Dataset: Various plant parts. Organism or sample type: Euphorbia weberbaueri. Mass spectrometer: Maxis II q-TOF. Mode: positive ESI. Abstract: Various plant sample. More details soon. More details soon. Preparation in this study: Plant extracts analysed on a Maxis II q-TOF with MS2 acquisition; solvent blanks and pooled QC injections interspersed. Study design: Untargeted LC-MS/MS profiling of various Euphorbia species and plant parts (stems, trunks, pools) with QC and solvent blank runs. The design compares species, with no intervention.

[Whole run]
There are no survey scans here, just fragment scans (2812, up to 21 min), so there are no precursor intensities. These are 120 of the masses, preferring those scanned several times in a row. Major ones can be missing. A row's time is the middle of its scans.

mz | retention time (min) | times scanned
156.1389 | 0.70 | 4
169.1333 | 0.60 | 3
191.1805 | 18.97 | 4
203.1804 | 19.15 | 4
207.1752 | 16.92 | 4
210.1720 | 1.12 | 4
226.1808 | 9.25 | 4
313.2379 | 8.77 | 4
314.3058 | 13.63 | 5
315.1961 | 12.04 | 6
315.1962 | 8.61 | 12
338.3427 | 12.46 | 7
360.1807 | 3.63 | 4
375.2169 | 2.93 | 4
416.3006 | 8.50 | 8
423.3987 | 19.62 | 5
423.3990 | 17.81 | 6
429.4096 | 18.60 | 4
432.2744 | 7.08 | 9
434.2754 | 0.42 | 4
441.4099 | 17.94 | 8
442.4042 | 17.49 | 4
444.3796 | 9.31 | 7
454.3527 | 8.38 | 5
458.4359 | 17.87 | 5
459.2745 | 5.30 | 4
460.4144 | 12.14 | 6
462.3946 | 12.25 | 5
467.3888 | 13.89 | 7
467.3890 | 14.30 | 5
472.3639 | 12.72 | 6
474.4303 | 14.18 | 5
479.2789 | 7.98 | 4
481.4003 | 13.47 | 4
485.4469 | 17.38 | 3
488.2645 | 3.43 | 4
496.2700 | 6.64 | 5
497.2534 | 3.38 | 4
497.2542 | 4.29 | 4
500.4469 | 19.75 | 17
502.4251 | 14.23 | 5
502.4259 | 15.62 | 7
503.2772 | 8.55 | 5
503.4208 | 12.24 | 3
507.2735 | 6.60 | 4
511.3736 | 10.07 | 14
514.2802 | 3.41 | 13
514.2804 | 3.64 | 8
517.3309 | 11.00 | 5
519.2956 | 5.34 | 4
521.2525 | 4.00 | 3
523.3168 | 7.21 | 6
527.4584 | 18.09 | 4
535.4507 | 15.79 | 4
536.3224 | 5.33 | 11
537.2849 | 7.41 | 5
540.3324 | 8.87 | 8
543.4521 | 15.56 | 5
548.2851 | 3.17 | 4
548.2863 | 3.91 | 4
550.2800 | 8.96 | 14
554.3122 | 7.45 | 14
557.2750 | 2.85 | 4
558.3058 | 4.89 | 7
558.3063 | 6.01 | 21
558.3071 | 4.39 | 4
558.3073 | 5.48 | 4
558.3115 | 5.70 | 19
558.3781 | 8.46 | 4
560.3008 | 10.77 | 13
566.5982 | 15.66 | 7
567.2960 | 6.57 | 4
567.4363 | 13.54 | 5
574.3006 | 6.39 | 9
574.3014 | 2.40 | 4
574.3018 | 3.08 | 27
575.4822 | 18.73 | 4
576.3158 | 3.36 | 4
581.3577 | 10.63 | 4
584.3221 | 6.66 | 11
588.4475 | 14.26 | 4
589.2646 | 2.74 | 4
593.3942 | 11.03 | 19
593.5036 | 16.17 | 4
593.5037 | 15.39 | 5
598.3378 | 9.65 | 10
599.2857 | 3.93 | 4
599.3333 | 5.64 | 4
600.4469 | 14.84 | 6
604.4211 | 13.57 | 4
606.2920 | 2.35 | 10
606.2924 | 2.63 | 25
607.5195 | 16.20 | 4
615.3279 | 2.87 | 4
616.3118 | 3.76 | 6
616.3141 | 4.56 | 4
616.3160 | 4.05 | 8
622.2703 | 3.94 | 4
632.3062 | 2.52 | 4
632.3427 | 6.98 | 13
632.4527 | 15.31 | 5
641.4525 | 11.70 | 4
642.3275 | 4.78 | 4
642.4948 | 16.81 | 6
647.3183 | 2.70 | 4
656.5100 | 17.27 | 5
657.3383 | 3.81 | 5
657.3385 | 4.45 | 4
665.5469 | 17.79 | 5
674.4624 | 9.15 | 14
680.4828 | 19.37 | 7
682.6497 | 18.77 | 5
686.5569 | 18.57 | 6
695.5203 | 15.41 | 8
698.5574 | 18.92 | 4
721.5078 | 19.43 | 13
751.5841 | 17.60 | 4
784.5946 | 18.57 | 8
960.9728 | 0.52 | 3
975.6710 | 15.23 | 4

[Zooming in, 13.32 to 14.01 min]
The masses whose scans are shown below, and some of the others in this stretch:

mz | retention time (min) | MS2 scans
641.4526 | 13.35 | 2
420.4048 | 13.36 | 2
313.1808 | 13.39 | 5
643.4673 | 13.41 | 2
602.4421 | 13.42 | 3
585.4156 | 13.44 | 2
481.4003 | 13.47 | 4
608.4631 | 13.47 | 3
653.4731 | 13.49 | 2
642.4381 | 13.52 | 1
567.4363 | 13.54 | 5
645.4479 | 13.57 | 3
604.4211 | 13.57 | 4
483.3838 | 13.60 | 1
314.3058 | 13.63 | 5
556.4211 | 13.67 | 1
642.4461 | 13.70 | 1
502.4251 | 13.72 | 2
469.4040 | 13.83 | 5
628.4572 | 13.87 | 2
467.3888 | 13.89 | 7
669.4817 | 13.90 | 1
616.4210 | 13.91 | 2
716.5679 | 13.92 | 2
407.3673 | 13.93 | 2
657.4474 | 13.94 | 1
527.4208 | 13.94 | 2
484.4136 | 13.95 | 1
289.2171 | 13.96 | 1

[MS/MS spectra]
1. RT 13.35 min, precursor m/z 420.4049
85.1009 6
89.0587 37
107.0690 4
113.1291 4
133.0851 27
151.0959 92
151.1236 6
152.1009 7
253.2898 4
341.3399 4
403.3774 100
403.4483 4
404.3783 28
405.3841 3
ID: [M+NH4]+ of C24H50O4; a weak lead is 2-[2-(2-octadecoxyethoxy)ethoxy]ethanol, CCCCCCCCCCCCCCCCCCOCCOCCOCCO or something close to it. (p = 0.50).
Peak formulas, by exact mass:
85.1009 C6H13+
151.0959 C6H15O4+
341.3399 C22H45O2+
403.3774 C24H51O4+ loss of NH3

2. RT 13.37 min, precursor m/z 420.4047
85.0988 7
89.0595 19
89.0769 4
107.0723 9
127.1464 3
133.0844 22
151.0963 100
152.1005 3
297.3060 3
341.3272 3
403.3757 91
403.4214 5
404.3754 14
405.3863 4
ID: C24H54NO4+; most likely C24H50O4 as [M+NH4]+. No structure assigned. (p = 0.97).
Chance of each structure for C24H50O4 [M+NH4]+:
2-[2-(2-octadecoxyethoxy)ethoxy]ethanol, CCCCCCCCCCCCCCCCCCOCCOCCOCCO (0.50)
CC(C)CCCCCCCCCCCCCCCOCCOCCOCCO (in silico) (0.03)
none of these (0.47)
Peak formulas, by exact mass:
151.0963 C6H15O4+
403.3757 C24H51O4+ loss of NH3
404.3754 C23H50NO4+ loss of CH4

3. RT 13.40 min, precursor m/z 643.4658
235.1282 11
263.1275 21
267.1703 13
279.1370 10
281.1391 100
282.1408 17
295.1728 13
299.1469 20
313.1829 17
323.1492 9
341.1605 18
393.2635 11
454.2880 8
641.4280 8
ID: Tentative composition C38H63N2O6+. Another ion of the same compound would help confirm this. (p = 0.74).
Peak formulas, by exact mass:
235.1282 C9H19N2O5+
263.1275 C15H19O4+
267.1703 C14H23N2O3+
279.1370 C19H19O2+
281.1391 C15H21O5+
299.1469 C15H23O6+
323.1492 C17H23O6+
393.2635 C23H37O5+

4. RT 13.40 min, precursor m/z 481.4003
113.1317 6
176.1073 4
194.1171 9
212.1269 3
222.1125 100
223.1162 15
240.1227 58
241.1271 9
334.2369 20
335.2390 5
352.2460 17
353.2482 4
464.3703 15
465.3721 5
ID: C28H53N2O4+; most likely C28H49NO4 as [M+NH4]+. No structure assigned. (p = 0.86). Class: Fatty Acyls.
Peak formulas, by exact mass:
113.1317 C8H17+
194.1171 C11H16NO2+
222.1125 C12H16NO3+
240.1227 C12H18NO4+
352.2460 C20H34NO4+ loss of C8H19N
464.3703 C28H50NO4+ loss of NH3

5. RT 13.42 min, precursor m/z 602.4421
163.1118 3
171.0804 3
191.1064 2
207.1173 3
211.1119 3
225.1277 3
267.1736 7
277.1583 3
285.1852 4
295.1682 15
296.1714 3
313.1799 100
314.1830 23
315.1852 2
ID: C36H60NO6+; most likely C36H56O6 as [M+NH4]+. No structure assigned. (p = 0.79).
Peak formulas, by exact mass:
267.1736 C19H23O+
285.1852 C19H25O2+
295.1682 C20H23O2+
313.1799 C20H25O3+

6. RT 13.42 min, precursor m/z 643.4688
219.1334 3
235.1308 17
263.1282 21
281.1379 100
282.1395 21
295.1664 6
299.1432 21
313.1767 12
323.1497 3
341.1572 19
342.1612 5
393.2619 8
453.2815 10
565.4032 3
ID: Tentative composition C38H63N2O6+. Another ion of the same compound would help confirm this. (p = 0.73).
Peak formulas, by exact mass:
263.1282 C15H19O4+
281.1379 C15H21O5+
299.1432 C22H19O+
393.2619 C23H37O5+

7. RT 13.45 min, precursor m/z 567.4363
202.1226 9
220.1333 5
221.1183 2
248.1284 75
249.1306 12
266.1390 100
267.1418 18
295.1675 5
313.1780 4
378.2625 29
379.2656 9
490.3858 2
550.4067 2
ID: C32H59N2O6+; most likely C32H55NO6 as [M+NH4]+. No structure assigned. (p = 0.75).
Peak formulas, by exact mass:
202.1226 C13H16NO+
220.1333 C13H18NO2+
248.1284 C14H18NO3+
266.1390 C14H20NO4+
378.2625 C22H36NO4+ loss of C10H23NO2

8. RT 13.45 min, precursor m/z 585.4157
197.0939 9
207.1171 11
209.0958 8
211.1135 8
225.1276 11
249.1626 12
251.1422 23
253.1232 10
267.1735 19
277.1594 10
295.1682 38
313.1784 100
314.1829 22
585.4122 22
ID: Appears at about the same time as scan 5, and together they fit one molecule, C36H56O6, as [M+NH4]+ there and [M+H]+ here. That would make the ion C36H57O6+.
Chance of each structure for C36H56O6 [M+H]+:
CCCCCCC=CCCCCCCCC(=O)OC1C(C)=CC23C(=O)C(C=C(CO)C(O)C12O)C1C(CC3C)C1(C)C (0.14)
none of these (0.86)
Peak formulas, by exact mass:
197.0939 C14H13O+
207.1171 C16H15+
209.0958 C15H13O+
211.1135 C15H15O+
225.1276 C16H17O+
249.1626 C19H21+
251.1422 C18H19O+
253.1232 C17H17O2+
267.1735 C19H23O+
277.1594 C20H21O+
295.1682 C20H23O2+
313.1784 C20H25O3+
585.4122 C36H57O6+ (precursor)

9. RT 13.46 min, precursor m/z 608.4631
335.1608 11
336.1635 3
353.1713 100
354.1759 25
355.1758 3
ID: Tentative composition C34H62N3O6+. Another ion of the same compound would help confirm this. (p = 0.71).
Peak formulas, by exact mass:
353.1713 C17H25N2O6+

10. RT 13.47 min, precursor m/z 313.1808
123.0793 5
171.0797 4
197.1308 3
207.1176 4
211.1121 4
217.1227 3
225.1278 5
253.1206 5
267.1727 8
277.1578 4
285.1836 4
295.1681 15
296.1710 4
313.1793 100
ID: Tentative composition C20H25O3+. (p = 0.74).
Peak formulas, by exact mass:
123.0793 C8H11O+ loss of C12H14O2
171.0797 C12H11O+ loss of C8H14O2
197.1308 C15H17+ loss of C5H8O3
207.1176 C16H15+ loss of C4H10O3
211.1121 C15H15O+ loss of C5H10O2
217.1227 C14H17O2+ loss of C6H8O
225.1278 C16H17O+ loss of C4H8O2
253.1206 C17H17O2+ loss of C3H8O
267.1727 C19H23O+ loss of CH2O2
277.1578 C20H21O+ loss of 2 H2O
285.1836 C19H25O2+ loss of CO
295.1681 C20H23O2+ loss of H2O
313.1793 C20H25O3+ (precursor)

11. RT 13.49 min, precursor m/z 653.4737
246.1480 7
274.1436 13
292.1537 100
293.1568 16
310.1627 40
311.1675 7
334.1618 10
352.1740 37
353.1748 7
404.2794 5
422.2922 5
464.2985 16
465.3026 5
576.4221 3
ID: C36H65N2O8+; most likely C36H61NO8 as [M+NH4]+. No structure assigned. (p = 0.72).
Peak formulas, by exact mass:
246.1480 C15H20NO2+
274.1436 C16H20NO3+
292.1537 C16H22NO4+
310.1627 C16H24NO5+
352.1740 C18H26NO6+
404.2794 C24H38NO4+
422.2922 C24H40NO5+
464.2985 C26H42NO6+ loss of C10H23NO2

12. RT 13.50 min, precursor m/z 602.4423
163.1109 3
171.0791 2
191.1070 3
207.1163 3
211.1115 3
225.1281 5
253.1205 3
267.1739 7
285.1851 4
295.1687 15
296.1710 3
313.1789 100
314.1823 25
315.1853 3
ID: C36H60NO6+; most likely C36H56O6 as [M+NH4]+. No structure assigned. (p = 0.79).
Peak formulas, by exact mass:
225.1281 C16H17O+
267.1739 C19H23O+
295.1687 C20H23O2+
313.1789 C20H25O3+

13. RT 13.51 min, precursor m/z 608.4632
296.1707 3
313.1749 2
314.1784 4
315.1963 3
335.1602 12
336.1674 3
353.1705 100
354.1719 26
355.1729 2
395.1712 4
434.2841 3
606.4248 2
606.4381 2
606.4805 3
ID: Tentative composition C34H62N3O6+. Another ion of the same compound would help confirm this. (p = 0.72).
Peak formulas, by exact mass:
353.1705 C17H25N2O6+

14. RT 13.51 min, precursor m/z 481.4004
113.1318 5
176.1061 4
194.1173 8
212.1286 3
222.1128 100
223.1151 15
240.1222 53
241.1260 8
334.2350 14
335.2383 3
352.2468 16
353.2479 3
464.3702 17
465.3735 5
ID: C28H53N2O4+; most likely C28H49NO4 as [M+NH4]+. No structure assigned. (p = 0.86). Class: Fatty Acyls.
Peak formulas, by exact mass:
113.1318 C8H17+
176.1061 C11H14NO+
194.1173 C11H16NO2+
222.1128 C12H16NO3+
240.1222 C12H18NO4+
352.2468 C20H34NO4+ loss of C8H19N
464.3702 C28H50NO4+ loss of NH3

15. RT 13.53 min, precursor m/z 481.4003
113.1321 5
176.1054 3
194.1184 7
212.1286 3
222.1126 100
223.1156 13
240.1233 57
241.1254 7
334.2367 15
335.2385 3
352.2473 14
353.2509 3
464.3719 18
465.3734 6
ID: C28H53N2O4+; most likely C28H49NO4 as [M+NH4]+. No structure assigned. (p = 0.86). Class: Fatty Acyls.
Peak formulas, by exact mass:
113.1321 C8H17+
194.1184 C11H16NO2+
222.1126 C12H16NO3+
240.1233 C12H18NO4+
352.2473 C20H34NO4+ loss of C8H19N
464.3719 C28H50NO4+ loss of NH3

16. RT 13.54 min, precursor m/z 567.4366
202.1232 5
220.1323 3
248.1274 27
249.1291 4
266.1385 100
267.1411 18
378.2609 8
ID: C32H59N2O6+; most likely C32H55NO6 as [M+NH4]+. No structure assigned. (p = 0.75).
Peak formulas, by exact mass:
202.1232 C13H16NO+
248.1274 C14H18NO3+
266.1385 C14H20NO4+
378.2609 C22H36NO4+ loss of C10H23NO2

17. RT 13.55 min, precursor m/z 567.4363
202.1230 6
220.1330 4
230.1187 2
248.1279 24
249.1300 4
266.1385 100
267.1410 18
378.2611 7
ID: C32H59N2O6+; most likely C32H55NO6 as [M+NH4]+. No structure assigned. (p = 0.75).
Peak formulas, by exact mass:
202.1230 C13H16NO+
220.1330 C13H18NO2+
248.1279 C14H18NO3+
266.1385 C14H20NO4+
378.2611 C22H36NO4+ loss of C10H23NO2

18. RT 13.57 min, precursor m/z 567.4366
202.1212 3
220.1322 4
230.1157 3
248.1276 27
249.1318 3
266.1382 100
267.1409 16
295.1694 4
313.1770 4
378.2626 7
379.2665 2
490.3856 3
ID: C32H59N2O6+; most likely C32H55NO6 as [M+NH4]+. No structure assigned. (p = 0.75).
Peak formulas, by exact mass:
220.1322 C13H18NO2+
248.1276 C14H18NO3+
266.1382 C14H20NO4+
378.2626 C22H36NO4+ loss of C10H23NO2

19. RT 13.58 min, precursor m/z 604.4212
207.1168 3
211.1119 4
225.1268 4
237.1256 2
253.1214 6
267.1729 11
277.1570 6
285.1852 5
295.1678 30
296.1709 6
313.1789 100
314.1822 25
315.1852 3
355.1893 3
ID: No annotation.

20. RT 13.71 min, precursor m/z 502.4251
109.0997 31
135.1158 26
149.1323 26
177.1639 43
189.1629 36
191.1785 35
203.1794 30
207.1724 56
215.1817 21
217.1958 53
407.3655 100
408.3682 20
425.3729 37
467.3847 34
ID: The ion is C32H56NO3+. (p = 0.99).
Peak formulas, by exact mass:
109.0997 C8H13+
135.1158 C10H15+
149.1323 C11H17+
177.1639 C13H21+
189.1629 C14H21+
191.1785 C14H23+
203.1794 C15H23+
207.1724 C14H23O+
217.1958 C16H25+
407.3655 C30H47+
425.3729 C30H49O+ loss of C2H7NO2
467.3847 C32H51O2+ loss of H2O + NH3

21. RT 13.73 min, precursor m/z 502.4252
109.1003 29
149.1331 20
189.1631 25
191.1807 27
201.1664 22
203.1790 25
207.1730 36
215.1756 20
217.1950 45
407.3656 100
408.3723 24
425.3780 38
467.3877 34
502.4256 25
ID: The ion is C32H56NO3+. (p = 0.99).
Peak formulas, by exact mass:
109.1003 C8H13+
149.1331 C11H17+
189.1631 C14H21+
191.1807 C14H23+
203.1790 C15H23+
207.1730 C14H23O+
217.1950 C16H25+
407.3656 C30H47+
425.3780 C30H49O+ loss of C2H7NO2
467.3877 C32H51O2+ loss of H2O + NH3
502.4256 C32H56NO3+ (precursor)

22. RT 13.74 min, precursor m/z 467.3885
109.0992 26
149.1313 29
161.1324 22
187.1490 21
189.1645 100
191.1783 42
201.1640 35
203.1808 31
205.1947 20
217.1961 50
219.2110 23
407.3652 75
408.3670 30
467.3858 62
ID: The ion is C32H51O2+. (p = 1.00). Class: Prenol lipids.
Peak formulas, by exact mass:
109.0992 C8H13+
149.1313 C11H17+
161.1324 C12H17+
187.1490 C14H19+
189.1645 C14H21+
191.1783 C14H23+
201.1640 C15H21+
203.1808 C15H23+
205.1947 C15H25+
217.1961 C16H25+
219.2110 C16H27+
407.3652 C30H47+ loss of C2H4O2

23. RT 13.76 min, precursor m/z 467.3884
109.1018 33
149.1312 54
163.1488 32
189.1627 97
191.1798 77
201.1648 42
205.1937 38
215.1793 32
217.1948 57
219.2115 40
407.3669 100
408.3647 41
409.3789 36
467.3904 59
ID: The ion is C32H51O2+. (p = 1.00). Class: Prenol lipids.
Peak formulas, by exact mass:
109.1018 C8H13+
149.1312 C11H17+
163.1488 C12H19+
189.1627 C14H21+
191.1798 C14H23+
201.1648 C15H21+
205.1937 C15H25+
215.1793 C16H23+
217.1948 C16H25+
219.2115 C16H27+
407.3669 C30H47+ loss of C2H4O2
409.3789 C30H49+ loss of C2H2O2
467.3904 C32H51O2+ (precursor)

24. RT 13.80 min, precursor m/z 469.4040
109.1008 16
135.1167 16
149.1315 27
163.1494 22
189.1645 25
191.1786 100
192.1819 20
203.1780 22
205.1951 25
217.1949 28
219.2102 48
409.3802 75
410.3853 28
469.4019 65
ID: The ion is C32H53O2+. (p = 0.99). Class: Prenol lipids.
Peak formulas, by exact mass:
109.1008 C8H13+
135.1167 C10H15+
149.1315 C11H17+
163.1494 C12H19+
189.1645 C14H21+
191.1786 C14H23+
203.1780 C15H23+
205.1951 C15H25+
217.1949 C16H25+
219.2102 C16H27+
409.3802 C30H49+ loss of C2H4O2
469.4019 C32H53O2+ (precursor)

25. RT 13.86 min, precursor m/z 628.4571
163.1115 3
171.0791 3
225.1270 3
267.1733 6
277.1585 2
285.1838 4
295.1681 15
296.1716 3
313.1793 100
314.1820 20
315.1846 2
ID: C38H62NO6+; most likely C38H58O6 as [M+NH4]+. No structure assigned. (p = 0.95).
Peak formulas, by exact mass:
267.1733 C19H23O+
295.1681 C20H23O2+
313.1793 C20H25O3+

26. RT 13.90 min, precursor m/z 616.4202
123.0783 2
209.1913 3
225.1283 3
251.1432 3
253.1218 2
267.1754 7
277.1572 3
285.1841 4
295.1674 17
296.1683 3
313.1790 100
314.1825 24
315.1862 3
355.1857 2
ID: Ranked ion formulas (unconfirmed): C31H58N3O9+ 0.08.

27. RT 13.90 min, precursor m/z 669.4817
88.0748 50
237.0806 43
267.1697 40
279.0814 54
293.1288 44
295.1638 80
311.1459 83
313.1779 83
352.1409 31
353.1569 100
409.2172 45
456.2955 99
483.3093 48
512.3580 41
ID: The ion is C40H65N2O6+. Another ion of the same compound would help confirm this. (p = 0.91).
Peak formulas, by exact mass:
88.0748 C4H10NO+
267.1697 C14H23N2O3+
279.0814 C21H11O+
295.1638 C15H23N2O4+
353.1569 C25H21O2+
483.3093 C30H43O5+ loss of C10H22N2O

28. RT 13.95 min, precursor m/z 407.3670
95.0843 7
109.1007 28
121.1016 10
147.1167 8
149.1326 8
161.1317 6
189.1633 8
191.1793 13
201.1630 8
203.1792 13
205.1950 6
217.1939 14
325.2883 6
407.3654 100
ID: The ion is C30H47+. (p = 0.96).
Chance of each structure for C30H50O2 [M+H-2H2O]+:
Betulin, C=C(C)C1CCC2(CO)CCC3(C)C(CCC4C5(C)CCC(O)C(C)(C)C5CCC43C)C12 (0.13)
none of these (0.87)
Peak formulas, by exact mass:
95.0843 C7H11+
109.1007 C8H13+
121.1016 C9H13+
147.1167 C11H15+
149.1326 C11H17+
161.1317 C12H17+
189.1633 C14H21+
191.1793 C14H23+
201.1630 C15H21+
203.1792 C15H23+
205.1950 C15H25+
217.1939 C16H25+ loss of C14H22
325.2883 C24H37+ loss of C6H10
407.3654 C30H47+ (precursor)

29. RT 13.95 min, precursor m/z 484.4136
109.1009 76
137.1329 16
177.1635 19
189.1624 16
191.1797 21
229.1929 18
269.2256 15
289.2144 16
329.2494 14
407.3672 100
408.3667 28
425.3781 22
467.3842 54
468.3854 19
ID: Tentative composition C32H54NO2+. (p = 0.85).
Peak formulas, by exact mass:
109.1009 C8H13+
137.1329 C10H17+
177.1635 C13H21+
189.1624 C14H21+
191.1797 C14H23+
229.1929 C17H25+
269.2256 C20H29+
289.2144 C19H29O2+ loss of C13H25N
329.2494 C22H33O2+ loss of C10H21N
407.3672 C30H47+ loss of C2H7NO2
425.3781 C30H49O+ loss of C2H5NO
467.3842 C32H51O2+ loss of NH3

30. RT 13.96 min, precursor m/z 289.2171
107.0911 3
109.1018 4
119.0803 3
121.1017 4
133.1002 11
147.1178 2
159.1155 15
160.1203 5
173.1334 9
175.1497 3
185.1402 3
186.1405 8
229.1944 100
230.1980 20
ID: C19H29O2+; most likely C19H28O2 as [M+H]+. No structure assigned. (p = 0.83).
Peak formulas, by exact mass:
133.1002 C10H13+ loss of C9H16O2
159.1155 C12H15+ loss of C7H14O2
173.1334 C13H17+ loss of C6H12O2
229.1944 C17H25+ loss of C2H4O2

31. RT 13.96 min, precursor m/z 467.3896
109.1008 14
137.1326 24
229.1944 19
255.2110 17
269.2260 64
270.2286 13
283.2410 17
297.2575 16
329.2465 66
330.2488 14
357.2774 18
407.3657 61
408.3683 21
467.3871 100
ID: The ion is C32H51O2+. (p = 0.94).
Peak formulas, by exact mass:
109.1008 C8H13+
137.1326 C10H17+
229.1944 C17H25+
255.2110 C19H27+
269.2260 C20H29+ loss of C12H22O2
283.2410 C21H31+ loss of C11H20O2
297.2575 C22H33+ loss of C10H18O2
329.2465 C22H33O2+ loss of C10H18
357.2774 C24H37O2+ loss of C8H14
407.3657 C30H47+ loss of C2H4O2
467.3871 C32H51O2+ (precursor)

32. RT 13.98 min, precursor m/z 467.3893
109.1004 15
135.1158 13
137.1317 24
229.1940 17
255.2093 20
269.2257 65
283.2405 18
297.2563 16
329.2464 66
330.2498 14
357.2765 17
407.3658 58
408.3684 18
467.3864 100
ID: The ion is C32H51O2+. (p = 0.94).
Peak formulas, by exact mass:
109.1004 C8H13+
135.1158 C10H15+
137.1317 C10H17+
229.1940 C17H25+
255.2093 C19H27+
269.2257 C20H29+ loss of C12H22O2
283.2405 C21H31+ loss of C11H20O2
297.2563 C22H33+ loss of C10H18O2
329.2464 C22H33O2+ loss of C10H18
357.2765 C24H37O2+ loss of C8H14
407.3658 C30H47+ loss of C2H4O2
467.3864 C32H51O2+ (precursor)

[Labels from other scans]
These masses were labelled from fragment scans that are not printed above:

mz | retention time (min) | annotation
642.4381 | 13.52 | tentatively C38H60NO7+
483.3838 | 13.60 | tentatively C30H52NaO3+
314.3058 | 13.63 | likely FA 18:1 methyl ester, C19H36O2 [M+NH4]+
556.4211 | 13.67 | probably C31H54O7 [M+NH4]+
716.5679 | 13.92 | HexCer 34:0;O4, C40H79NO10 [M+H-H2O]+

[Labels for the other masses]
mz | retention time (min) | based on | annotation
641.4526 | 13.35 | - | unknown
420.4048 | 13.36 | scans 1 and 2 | tentatively 2-[2-(2-octadecoxyethoxy)ethoxy]ethanol or an isomer, C24H50O4 [M+NH4]+, usually a lab contaminant
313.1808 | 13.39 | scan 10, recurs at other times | tentatively C20H25O3+ (perhaps background, or a peak's tail)
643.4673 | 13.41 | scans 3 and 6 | tentatively C38H63N2O6+
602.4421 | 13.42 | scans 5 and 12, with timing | probably [M+NH4]+ of the molecule that gives 585.4156 (C36H56O6)
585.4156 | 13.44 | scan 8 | probably C36H56O6 [M+H]+
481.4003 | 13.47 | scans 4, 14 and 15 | probably C28H49NO4 [M+NH4]+
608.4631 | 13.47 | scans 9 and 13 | tentatively C34H62N3O6+
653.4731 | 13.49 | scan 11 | probably C36H61NO8 [M+NH4]+
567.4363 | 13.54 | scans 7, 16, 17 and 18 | probably C32H55NO6 [M+NH4]+
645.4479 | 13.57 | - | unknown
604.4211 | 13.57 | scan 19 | unknown
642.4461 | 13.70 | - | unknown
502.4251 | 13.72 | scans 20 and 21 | C32H56NO3+
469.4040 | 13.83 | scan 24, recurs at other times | C32H53O2+ (perhaps background, or a peak's tail)
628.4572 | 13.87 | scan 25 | probably C38H58O6 [M+NH4]+
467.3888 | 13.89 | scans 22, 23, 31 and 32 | C32H51O2+
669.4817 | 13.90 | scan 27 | probably C40H65N2O6+
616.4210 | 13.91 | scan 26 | unknown
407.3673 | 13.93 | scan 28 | C30H47+
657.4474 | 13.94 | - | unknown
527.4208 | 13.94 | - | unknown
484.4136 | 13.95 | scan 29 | tentatively C32H54NO2+
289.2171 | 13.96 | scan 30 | probably C19H28O2 [M+H]+

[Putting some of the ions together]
- At 13.44 min, 2 masses probably come from one molecule, C36H56O6: 585.4156 [M+H]+ and 602.4421 [M+NH4]+.